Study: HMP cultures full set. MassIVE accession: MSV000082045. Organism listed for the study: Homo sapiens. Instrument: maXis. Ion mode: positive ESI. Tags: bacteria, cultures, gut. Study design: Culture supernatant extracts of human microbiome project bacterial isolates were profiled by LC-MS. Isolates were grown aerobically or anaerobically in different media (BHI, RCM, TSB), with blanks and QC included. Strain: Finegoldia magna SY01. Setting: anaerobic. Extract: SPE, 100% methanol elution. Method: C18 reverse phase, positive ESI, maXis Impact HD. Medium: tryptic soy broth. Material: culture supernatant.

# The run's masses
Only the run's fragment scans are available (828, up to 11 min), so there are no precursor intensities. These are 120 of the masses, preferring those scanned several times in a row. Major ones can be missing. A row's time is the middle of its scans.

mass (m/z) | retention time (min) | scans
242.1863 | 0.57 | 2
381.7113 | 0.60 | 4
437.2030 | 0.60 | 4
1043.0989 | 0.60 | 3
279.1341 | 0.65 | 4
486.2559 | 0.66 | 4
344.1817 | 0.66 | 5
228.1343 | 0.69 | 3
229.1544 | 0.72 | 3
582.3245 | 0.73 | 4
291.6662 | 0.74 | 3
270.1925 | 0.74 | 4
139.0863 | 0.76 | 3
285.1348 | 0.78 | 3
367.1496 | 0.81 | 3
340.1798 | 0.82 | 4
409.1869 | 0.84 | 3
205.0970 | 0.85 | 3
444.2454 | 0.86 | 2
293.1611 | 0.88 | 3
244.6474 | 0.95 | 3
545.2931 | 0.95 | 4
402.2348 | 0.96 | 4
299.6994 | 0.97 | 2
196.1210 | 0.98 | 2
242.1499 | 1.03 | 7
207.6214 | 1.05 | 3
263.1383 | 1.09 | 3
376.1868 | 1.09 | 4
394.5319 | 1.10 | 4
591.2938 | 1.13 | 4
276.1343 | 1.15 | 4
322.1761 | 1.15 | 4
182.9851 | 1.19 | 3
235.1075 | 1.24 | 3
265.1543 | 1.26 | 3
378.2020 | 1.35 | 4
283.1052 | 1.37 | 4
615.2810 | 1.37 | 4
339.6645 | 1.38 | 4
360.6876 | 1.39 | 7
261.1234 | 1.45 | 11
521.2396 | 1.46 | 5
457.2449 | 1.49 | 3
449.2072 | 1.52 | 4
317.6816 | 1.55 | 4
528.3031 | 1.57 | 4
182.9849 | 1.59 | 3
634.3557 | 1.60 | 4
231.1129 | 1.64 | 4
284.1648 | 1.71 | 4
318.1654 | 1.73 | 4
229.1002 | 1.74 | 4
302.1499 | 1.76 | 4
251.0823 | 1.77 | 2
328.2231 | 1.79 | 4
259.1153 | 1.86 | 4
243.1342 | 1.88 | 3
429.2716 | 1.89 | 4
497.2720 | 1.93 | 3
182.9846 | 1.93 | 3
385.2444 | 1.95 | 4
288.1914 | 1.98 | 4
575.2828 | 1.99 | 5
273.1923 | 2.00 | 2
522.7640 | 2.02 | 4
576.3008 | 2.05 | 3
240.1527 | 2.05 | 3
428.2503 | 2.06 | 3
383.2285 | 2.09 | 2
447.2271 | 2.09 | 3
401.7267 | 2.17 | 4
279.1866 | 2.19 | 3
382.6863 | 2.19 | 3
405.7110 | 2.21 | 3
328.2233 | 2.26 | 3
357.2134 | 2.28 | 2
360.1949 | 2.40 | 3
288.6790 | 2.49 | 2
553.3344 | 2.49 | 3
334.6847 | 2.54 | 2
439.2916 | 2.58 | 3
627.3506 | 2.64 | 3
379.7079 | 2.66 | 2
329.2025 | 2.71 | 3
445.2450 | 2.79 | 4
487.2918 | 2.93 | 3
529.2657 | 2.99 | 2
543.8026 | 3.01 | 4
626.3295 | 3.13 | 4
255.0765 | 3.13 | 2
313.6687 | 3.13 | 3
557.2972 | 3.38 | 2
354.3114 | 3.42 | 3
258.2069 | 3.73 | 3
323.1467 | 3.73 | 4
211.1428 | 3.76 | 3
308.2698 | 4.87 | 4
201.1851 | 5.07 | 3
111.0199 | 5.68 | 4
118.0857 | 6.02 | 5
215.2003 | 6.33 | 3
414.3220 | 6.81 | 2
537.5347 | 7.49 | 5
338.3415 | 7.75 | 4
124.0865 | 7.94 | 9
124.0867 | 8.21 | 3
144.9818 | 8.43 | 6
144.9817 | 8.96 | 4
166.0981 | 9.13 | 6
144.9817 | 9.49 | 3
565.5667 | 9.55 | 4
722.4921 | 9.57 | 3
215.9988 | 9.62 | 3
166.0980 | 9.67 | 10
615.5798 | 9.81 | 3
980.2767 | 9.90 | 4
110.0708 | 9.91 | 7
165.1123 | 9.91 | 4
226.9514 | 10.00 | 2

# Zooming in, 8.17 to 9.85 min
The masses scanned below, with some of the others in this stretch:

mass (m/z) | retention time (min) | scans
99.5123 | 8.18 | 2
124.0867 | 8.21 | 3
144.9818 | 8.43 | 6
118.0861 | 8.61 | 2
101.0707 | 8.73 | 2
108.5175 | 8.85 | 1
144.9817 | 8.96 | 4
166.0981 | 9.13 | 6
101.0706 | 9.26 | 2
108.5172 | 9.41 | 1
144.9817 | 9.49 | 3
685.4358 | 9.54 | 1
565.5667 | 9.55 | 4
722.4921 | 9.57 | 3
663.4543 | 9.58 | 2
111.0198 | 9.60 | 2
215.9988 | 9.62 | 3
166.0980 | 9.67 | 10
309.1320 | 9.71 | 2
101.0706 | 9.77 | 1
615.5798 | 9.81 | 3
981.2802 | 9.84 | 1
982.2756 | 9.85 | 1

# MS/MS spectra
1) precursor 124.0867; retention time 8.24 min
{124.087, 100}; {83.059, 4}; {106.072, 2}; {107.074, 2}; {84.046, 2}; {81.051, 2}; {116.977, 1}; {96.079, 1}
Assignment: Best ion formula, uncertain: C6H10N3+.

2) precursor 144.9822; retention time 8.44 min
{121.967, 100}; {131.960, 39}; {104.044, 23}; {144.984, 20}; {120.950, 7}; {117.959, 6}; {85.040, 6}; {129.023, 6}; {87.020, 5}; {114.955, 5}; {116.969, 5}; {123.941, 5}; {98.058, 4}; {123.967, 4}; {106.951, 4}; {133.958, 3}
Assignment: Best ion formula, uncertain: C2H7ClO3P+. A better scan would help confirm this. Some main peaks are unassigned, so the spectrum may be mixed.

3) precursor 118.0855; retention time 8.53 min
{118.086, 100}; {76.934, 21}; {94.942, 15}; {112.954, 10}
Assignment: Best ion formula, uncertain: C5H12NO2+. A better scan would help confirm this.

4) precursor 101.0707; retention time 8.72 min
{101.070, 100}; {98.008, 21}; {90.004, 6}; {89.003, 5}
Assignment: Composition C4H9N2O+; not identified further. A better scan would help confirm this.

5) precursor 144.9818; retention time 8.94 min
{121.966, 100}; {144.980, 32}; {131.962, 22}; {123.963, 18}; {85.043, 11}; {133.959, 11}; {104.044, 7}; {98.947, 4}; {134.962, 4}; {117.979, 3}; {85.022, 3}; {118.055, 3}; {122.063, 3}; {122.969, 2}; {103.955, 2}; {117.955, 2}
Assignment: Likely inorganic or metal-containing ion. Estimated probability 0.80.

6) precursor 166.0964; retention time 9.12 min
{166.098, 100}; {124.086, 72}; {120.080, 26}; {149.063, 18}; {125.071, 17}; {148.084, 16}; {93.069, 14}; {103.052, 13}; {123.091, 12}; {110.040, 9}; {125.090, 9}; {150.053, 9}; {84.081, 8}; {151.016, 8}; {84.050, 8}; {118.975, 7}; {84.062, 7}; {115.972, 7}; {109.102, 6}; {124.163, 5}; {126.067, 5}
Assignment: C8H12N3O+; most likely C8H11N3O as [M+H]+. No structure assigned. A better scan would help confirm this. Estimated probability 0.74.
Fragment ions:
166.098 C8H12N3O+ precursor
126.067 C5H8N3O+ (loss of C3H4)
125.071 C6H9N2O+ (loss of C2H3N)
124.086 C6H10N3+ (loss of C2H2O)
123.091 C7H11N2+ (loss of HNCO)
93.069 C7H9+ (loss of CH3N3O)
84.081 C5H10N+ (loss of C3H2N2O)

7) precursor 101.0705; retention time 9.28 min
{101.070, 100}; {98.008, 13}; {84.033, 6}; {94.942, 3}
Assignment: Composition C4H9N2O+; not identified further. A better scan would help confirm this.

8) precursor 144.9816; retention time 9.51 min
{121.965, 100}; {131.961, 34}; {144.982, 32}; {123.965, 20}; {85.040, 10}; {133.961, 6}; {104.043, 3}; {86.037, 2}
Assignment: Likely inorganic or metal-containing ion. Estimated probability 0.80.

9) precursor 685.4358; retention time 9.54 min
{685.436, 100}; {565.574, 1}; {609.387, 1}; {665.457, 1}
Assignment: Composition C42H63NaO4P+; not identified further. Another ion of the same compound would help confirm this.

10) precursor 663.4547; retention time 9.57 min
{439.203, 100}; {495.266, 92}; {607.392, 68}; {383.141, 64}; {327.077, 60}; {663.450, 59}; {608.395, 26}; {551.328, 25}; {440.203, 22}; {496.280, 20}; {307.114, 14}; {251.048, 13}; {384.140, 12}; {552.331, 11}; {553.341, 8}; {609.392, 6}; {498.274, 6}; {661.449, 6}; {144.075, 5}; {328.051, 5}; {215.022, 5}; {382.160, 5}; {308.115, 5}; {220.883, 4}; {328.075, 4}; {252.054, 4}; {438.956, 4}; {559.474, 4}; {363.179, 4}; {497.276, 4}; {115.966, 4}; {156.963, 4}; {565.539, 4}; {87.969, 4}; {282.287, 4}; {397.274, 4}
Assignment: C42H63O4P, [M+H]+: Tris(2,4-di-tert-butylphenyl)phosphate or an isomer (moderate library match). CC(C)(C)c1ccc(OP(=O)(Oc2ccc(C(C)(C)C)cc2C(C)(C)C)Oc2ccc(C(C)(C)C)cc2C(C)(C)C)c(C(C)(C)C)c1.
Fragment ions:
663.450 C42H64O4P+ precursor
607.392 C38H56O4P+ (loss of C4H8)
551.328 C34H48O4P+
497.276 C30H42O4P+
495.266 C30H40O4P+
439.203 C26H32O4P+
383.141 C22H24O4P+

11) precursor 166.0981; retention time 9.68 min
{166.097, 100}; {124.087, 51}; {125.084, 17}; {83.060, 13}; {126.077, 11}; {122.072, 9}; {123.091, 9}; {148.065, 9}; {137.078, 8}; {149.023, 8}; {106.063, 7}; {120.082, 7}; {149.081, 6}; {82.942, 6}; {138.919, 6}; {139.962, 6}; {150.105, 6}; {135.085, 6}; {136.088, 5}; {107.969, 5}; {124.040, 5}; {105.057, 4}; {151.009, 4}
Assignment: Composition C8H12N3O+; not identified further. A better scan would help confirm this.

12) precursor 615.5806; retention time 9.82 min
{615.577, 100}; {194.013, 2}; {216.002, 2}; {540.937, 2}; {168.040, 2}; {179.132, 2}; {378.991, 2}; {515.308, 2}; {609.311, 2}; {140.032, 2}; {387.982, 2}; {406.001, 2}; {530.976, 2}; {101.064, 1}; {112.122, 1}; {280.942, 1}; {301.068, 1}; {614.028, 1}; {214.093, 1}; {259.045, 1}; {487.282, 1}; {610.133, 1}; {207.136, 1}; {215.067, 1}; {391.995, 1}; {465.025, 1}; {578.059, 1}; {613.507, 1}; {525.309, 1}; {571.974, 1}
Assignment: Composition C38H76N2NaO2+; not identified further. Another ion of the same compound would help confirm this.

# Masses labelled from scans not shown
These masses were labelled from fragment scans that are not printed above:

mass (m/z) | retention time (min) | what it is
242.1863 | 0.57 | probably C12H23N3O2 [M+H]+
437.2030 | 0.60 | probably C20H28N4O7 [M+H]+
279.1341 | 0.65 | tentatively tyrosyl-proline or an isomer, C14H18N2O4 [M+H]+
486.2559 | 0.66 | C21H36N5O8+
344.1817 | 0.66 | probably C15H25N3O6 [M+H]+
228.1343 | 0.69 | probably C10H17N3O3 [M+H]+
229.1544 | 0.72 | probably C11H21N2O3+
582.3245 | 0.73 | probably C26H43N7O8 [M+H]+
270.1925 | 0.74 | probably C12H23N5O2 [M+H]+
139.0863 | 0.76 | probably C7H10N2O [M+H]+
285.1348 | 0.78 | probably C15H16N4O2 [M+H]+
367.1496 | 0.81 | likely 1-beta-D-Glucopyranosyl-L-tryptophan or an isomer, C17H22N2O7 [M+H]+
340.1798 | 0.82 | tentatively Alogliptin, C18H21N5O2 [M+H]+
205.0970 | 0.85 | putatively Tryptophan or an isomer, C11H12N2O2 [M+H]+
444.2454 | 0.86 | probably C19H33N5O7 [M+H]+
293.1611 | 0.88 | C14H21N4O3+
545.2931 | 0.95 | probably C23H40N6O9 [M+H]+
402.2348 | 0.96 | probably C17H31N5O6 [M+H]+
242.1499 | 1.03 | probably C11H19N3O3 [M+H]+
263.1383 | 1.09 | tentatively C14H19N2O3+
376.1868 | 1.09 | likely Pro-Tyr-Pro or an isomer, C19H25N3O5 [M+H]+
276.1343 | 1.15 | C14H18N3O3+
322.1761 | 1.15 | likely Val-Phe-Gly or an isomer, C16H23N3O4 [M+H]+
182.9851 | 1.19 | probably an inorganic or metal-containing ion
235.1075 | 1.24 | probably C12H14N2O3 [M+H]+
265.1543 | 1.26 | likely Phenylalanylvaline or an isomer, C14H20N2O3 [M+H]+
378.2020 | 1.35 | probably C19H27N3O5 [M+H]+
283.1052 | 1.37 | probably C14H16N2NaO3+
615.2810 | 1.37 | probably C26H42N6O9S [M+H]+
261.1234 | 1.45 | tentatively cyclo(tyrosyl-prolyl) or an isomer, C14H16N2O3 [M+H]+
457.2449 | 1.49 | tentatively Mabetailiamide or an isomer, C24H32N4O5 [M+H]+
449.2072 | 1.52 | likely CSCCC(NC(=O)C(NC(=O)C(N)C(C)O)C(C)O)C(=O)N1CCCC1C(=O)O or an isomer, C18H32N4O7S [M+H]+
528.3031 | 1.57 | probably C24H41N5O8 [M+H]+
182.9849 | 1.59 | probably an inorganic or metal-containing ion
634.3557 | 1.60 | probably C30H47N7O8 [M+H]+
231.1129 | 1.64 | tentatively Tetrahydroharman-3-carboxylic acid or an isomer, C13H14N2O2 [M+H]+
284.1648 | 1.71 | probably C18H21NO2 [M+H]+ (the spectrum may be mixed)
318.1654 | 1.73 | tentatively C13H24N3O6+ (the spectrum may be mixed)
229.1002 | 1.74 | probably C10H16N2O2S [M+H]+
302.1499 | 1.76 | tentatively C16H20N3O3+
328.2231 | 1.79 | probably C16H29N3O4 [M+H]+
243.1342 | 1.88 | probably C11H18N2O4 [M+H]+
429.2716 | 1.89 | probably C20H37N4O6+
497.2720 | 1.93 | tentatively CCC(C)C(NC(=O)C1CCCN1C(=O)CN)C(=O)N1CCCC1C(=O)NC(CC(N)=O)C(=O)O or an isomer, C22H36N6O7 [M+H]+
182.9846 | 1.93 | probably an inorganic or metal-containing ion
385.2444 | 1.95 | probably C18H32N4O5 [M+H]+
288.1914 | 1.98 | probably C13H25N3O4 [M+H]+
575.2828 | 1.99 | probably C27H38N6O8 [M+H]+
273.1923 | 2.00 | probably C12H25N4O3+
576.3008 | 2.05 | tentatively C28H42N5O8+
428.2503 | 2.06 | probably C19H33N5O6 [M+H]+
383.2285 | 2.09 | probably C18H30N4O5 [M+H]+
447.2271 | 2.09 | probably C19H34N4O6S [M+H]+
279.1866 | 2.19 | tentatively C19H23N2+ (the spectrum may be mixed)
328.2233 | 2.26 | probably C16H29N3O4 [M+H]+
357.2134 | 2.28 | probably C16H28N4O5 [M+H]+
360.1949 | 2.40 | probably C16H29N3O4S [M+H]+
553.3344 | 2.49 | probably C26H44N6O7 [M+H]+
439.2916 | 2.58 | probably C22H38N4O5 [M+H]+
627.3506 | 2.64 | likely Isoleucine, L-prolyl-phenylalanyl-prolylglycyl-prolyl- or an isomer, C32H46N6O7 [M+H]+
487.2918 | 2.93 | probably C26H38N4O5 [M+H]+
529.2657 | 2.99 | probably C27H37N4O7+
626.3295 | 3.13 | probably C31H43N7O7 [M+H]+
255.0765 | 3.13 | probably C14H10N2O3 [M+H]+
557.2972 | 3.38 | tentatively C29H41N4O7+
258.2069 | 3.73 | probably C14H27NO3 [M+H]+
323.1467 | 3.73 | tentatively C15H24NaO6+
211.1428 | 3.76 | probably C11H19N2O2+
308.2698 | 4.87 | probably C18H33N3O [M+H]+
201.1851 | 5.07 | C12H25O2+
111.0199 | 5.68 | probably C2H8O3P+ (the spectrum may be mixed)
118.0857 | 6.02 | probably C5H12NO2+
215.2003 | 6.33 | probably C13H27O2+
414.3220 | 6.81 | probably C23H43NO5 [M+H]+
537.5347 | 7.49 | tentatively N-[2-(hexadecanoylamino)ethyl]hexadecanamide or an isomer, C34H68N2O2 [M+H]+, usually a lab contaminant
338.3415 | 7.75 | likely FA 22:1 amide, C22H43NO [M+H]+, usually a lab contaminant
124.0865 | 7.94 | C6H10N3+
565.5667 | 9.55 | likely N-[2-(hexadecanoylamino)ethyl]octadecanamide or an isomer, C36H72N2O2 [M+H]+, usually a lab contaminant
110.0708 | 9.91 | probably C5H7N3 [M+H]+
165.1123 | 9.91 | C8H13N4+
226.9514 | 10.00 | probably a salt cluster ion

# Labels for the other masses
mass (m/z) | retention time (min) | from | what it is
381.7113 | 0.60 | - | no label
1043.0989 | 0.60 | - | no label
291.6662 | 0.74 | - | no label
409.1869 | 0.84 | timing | probably [2M+H]+ of the molecule that gives 205.0970 (putatively Tryptophan or an isomer)
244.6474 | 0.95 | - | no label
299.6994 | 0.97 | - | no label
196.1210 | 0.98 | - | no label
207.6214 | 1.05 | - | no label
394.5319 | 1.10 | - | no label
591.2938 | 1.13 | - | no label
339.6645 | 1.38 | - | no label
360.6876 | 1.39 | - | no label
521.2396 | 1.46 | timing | probably [2M+H]+ of the molecule that gives 261.1234 (tentatively cyclo(tyrosyl-prolyl) or an isomer)
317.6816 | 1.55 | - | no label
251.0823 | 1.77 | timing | probably [M+Na]+ of the molecule that gives 229.1002 (C10H16N2O2S)
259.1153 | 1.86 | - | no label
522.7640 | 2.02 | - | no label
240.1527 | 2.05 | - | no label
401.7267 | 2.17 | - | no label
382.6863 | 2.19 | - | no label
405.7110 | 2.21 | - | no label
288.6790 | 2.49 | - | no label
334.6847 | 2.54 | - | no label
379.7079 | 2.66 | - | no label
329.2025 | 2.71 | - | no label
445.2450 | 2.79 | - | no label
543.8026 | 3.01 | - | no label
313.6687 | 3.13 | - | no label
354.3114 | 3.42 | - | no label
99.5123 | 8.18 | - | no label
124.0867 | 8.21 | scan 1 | tentatively C6H10N3+
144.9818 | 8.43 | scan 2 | tentatively C2H7ClO3P+ (the spectrum may be mixed)
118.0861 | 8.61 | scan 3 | tentatively C5H12NO2+
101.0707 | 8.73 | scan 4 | probably C4H9N2O+
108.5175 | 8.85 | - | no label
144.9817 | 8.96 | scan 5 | probably an inorganic or metal-containing ion
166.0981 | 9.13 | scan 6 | probably C8H11N3O [M+H]+
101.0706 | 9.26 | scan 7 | probably C4H9N2O+
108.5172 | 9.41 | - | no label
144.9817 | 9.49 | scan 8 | probably an inorganic or metal-containing ion
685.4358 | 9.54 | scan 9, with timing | probably [M+Na]+ of the molecule that gives 663.4543 (tentatively Tris(2,4-di-tert-butylphenyl)phosphate or an isomer), usually a lab contaminant
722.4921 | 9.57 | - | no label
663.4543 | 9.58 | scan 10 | tentatively Tris(2,4-di-tert-butylphenyl)phosphate or an isomer, C42H63O4P [M+H]+, usually a lab contaminant
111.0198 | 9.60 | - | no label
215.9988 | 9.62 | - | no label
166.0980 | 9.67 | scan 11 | probably C8H12N3O+
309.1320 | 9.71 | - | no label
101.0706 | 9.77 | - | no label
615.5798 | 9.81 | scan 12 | probably C38H76N2NaO2+
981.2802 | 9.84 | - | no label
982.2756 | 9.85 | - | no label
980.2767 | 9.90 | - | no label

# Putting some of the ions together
- At 0.85 min, 2 masses probably come from one molecule, putatively Tryptophan or an isomer (C11H12N2O2): 205.0970 [M+H]+ and 409.1869 [2M+H]+.
- At 1.45 min, 2 masses probably come from one molecule, tentatively cyclo(tyrosyl-prolyl) or an isomer (C14H16N2O3): 261.1234 [M+H]+ and 521.2396 [2M+H]+.
- At 1.74 min, 2 masses probably come from one molecule, C10H16N2O2S: 229.1002 [M+H]+ and 251.0823 [M+Na]+.
- At 9.58 min, 2 masses probably come from one molecule, tentatively Tris(2,4-di-tert-butylphenyl)phosphate or an isomer (C42H63O4P), usually a lab contaminant: 663.4543 [M+H]+ and 685.4358 [M+Na]+.